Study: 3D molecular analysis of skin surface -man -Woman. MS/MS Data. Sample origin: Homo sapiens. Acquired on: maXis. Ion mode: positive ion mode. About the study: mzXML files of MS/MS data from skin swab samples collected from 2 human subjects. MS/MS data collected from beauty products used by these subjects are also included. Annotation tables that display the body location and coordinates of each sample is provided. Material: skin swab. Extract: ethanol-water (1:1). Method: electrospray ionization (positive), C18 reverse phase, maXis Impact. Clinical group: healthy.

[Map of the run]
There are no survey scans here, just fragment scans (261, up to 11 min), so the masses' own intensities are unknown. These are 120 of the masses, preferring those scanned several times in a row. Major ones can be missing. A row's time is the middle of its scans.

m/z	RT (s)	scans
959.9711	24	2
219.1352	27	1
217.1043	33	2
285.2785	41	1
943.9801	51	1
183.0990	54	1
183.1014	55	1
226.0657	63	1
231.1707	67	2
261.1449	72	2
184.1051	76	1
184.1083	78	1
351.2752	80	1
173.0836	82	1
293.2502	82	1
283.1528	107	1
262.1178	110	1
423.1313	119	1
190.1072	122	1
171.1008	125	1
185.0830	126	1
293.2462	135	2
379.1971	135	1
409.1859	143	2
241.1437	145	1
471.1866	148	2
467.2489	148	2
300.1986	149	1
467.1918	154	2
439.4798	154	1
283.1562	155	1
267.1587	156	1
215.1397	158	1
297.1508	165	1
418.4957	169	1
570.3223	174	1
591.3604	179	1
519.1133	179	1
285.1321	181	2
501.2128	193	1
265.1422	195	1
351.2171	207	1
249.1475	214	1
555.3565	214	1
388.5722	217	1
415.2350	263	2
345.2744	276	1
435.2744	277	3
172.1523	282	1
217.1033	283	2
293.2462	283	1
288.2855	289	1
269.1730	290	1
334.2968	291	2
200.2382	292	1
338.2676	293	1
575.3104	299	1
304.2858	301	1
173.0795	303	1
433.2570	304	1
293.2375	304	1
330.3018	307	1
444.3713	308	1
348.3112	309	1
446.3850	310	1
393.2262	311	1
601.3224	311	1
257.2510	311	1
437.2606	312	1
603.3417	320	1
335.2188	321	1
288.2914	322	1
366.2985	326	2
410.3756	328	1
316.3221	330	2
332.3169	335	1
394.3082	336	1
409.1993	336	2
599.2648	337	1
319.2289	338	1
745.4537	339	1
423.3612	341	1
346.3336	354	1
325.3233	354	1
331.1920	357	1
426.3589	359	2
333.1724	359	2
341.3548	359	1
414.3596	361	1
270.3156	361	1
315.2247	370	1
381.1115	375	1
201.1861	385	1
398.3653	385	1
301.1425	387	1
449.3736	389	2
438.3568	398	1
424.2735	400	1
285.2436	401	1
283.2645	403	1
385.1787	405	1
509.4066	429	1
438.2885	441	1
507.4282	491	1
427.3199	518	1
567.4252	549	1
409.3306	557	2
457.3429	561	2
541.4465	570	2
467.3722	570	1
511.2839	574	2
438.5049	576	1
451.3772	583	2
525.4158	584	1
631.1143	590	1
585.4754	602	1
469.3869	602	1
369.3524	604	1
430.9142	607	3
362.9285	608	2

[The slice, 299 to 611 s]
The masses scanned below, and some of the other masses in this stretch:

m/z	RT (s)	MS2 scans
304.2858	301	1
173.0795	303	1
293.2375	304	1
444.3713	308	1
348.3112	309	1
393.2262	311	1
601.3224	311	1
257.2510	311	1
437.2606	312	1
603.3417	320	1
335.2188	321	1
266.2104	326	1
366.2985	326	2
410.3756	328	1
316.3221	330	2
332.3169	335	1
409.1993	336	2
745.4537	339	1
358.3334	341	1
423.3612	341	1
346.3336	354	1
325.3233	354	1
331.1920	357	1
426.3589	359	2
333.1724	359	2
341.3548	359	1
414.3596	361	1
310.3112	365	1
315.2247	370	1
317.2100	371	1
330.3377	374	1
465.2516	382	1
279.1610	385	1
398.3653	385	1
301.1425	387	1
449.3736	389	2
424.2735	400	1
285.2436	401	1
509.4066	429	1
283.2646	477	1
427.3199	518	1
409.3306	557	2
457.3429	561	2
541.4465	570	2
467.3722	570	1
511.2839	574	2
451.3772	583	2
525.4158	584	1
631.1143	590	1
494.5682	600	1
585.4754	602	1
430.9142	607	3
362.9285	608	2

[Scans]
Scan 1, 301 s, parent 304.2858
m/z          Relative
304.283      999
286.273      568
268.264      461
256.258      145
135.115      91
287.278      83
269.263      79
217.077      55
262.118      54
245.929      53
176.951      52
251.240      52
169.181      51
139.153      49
Ion formula C17H38NO3+; adduct and structure open. Estimated probability 0.93.
Annotated peaks: 268.264 C17H34NO+; 286.273 C17H36NO2+; 304.283 C17H38NO3+ (precursor)

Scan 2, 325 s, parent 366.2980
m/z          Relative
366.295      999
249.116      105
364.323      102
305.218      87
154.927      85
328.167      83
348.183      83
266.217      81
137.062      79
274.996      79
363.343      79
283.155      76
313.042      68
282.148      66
Tentative composition C20H41NNaO3+. This ion alone may not settle the call.

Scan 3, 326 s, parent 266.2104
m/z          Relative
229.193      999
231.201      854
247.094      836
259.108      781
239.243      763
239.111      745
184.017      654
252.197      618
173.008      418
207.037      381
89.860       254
Tentative composition C14H29NNaO2+. This ion alone may not settle the call. Some main peaks are unassigned, so the spectrum may be mixed.

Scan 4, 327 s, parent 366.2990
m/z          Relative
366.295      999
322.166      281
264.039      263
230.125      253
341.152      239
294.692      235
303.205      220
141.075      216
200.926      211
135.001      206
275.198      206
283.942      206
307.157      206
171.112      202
Tentative composition C20H41NNaO3+. This ion alone may not settle the call. Some main peaks are unassigned, so the spectrum may be mixed.

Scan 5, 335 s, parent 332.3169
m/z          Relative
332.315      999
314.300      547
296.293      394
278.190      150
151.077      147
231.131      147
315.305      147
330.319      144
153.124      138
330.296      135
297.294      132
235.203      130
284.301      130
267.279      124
Tentative composition C19H42NO3+. This ion alone may not settle the call. Some main peaks are unassigned, so the spectrum may be mixed.

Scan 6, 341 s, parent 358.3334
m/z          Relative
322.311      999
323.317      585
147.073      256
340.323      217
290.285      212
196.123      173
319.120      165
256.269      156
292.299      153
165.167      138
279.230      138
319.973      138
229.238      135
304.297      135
Tentative composition C21H44NO3+. Estimated probability 0.68.
Annotated peaks: 290.285 C20H36N+; 292.299 C20H38N+; 304.297 C21H38N+; 322.311 C21H40NO+; 340.323 C21H42NO2+

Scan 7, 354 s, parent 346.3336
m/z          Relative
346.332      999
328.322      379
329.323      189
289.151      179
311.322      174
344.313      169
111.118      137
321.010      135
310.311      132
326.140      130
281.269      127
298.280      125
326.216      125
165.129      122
Tentative composition C20H44NO3+. This scan alone may not settle the call.

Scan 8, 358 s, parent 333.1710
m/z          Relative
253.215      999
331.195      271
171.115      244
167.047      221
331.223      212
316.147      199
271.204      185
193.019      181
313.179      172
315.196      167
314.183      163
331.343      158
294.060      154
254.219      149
Likely C12-ae1s (tentative), CCCCCCCCCCCCOCCOS(=O)(=O)O or a close isomer (C14H30O5S, [M+Na]+).

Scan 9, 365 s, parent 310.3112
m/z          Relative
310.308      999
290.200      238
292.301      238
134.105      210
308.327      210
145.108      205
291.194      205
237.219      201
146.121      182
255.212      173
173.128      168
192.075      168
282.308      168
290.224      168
Tentative composition C20H40NO+. This ion alone may not settle the call. Some main peaks are unassigned, so the spectrum may be mixed.

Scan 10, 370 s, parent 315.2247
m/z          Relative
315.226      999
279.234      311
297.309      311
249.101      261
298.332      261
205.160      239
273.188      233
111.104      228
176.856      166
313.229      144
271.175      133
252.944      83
Tentative composition C14H32N2NaO4+. This ion alone may not settle the call. Some main peaks are unassigned, so the spectrum may be mixed.

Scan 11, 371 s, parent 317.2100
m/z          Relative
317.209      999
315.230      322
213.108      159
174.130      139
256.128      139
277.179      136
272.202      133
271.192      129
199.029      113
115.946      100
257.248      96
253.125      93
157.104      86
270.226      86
Tentative composition C18H30NaO3+. This ion alone may not settle the call.

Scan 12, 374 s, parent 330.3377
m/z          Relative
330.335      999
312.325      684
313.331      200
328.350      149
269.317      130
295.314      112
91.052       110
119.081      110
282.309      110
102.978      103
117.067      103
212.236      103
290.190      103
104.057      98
Tentative composition C20H44NO2+.

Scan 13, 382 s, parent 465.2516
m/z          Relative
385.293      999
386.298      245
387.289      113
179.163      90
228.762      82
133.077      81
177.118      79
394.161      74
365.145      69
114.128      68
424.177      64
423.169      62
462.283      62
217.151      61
Tentative composition C20H42NaO8S+. This ion alone may not settle the call. Estimated probability 0.58.
Annotated peaks: 385.293 C20H42NaO5+

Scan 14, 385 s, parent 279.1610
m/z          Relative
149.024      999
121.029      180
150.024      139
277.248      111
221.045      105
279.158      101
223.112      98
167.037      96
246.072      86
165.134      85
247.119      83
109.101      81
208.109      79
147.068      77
Ion C16H23O4+, likely [M+H]+ of C16H22O4; structure open. Estimated probability 0.84. Class: Benzene and substituted derivatives.
Structure candidates for C16H22O4 [M+H]+, most likely first: di-sec-butyl phthalate, CCC(C)OC(=O)c1ccccc1C(=O)OC(C)CC 0.06; Diisobutyl phthalate, CC(C)COC(=O)c1ccccc1C(=O)OCC(C)C 0.05; Octyl hydrogen phthalate, CCCCCCCCOC(=O)c1ccccc1C(=O)O 0.04; other 0.85
Annotated peaks: 109.101 C8H13+; 121.029 C7H5O2+; 149.024 C8H5O3+; 279.158 C16H23O4+ (precursor)

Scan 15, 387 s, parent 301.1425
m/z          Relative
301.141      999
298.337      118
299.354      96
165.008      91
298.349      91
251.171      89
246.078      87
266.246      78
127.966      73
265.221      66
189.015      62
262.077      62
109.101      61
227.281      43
Comes out with scan 14, and the two masses fit one molecule, C16H22O4, as [M+H]+ there and [M+Na]+ here. That would make the ion C16H22NaO4+.

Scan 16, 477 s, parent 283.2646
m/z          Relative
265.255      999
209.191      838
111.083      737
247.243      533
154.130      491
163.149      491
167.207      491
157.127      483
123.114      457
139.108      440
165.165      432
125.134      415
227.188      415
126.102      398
Tentative composition C18H35O2+. Some main peaks are unassigned, so the spectrum may be mixed.

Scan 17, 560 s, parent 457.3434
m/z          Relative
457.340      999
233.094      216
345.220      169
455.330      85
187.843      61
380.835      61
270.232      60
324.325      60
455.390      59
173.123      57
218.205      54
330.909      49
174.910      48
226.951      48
Tentative composition C24H51NaO4P+.

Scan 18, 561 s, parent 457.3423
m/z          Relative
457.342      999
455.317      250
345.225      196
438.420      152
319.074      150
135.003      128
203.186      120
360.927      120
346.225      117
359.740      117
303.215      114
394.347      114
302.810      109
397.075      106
Tentative composition C24H51NaO4P+. This scan alone may not settle the call. Some main peaks are unassigned, so the spectrum may be mixed.

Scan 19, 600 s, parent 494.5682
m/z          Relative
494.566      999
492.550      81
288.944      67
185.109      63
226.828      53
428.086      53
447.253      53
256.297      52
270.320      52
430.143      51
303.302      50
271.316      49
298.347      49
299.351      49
Tentative composition C34H72N+. This scan alone may not settle the call.

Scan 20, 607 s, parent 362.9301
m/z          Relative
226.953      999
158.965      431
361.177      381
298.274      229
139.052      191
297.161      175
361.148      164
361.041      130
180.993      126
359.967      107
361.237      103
Likely salt cluster ion. This scan alone may not settle the call. Estimated probability 0.73.

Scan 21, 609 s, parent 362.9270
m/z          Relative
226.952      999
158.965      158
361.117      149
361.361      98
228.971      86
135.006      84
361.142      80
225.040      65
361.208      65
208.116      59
Likely salt cluster ion. This scan alone may not settle the call. Estimated probability 0.51.

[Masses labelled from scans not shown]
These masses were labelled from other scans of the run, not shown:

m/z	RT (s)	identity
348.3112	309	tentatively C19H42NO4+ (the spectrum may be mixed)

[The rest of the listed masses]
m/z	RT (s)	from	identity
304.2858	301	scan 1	C17H38NO3+
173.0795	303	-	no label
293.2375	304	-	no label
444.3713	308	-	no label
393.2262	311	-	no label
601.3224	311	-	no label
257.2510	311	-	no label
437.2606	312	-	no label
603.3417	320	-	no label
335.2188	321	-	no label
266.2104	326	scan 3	tentatively C14H29NNaO2+ (the spectrum may be mixed)
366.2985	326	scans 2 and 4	tentatively C20H41NNaO3+
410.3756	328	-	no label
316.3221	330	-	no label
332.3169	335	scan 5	tentatively C19H42NO3+ (the spectrum may be mixed)
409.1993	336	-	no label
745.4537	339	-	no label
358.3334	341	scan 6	tentatively C21H44NO3+
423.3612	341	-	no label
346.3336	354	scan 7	tentatively C20H44NO3+
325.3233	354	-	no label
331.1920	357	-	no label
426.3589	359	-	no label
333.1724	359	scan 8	likely C12-ae1s (tentative) or an isomer, C14H30O5S [M+Na]+, usually a lab contaminant
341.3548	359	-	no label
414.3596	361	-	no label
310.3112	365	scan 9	tentatively C20H40NO+ (the spectrum may be mixed)
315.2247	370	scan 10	tentatively C14H32N2NaO4+ (the spectrum may be mixed)
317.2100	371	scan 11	tentatively C18H30NaO3+
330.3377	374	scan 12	tentatively C20H44NO2+
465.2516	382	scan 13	tentatively C20H42NaO8S+
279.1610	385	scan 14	probably C16H22O4 [M+H]+
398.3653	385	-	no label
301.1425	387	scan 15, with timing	probably [M+Na]+ of the molecule that gives 279.1610 (C16H22O4)
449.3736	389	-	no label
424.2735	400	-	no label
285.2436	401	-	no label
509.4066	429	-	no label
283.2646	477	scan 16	tentatively C18H35O2+ (the spectrum may be mixed)
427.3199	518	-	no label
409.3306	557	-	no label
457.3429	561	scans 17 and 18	tentatively C24H51NaO4P+
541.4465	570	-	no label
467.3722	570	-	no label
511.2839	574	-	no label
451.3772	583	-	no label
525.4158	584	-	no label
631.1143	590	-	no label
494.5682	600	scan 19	tentatively C34H72N+
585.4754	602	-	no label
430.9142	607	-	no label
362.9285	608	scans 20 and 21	probably a salt cluster ion

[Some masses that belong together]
- At 385 s, 2 masses probably come from one molecule, C16H22O4: 279.1610 [M+H]+ and 301.1425 [M+Na]+.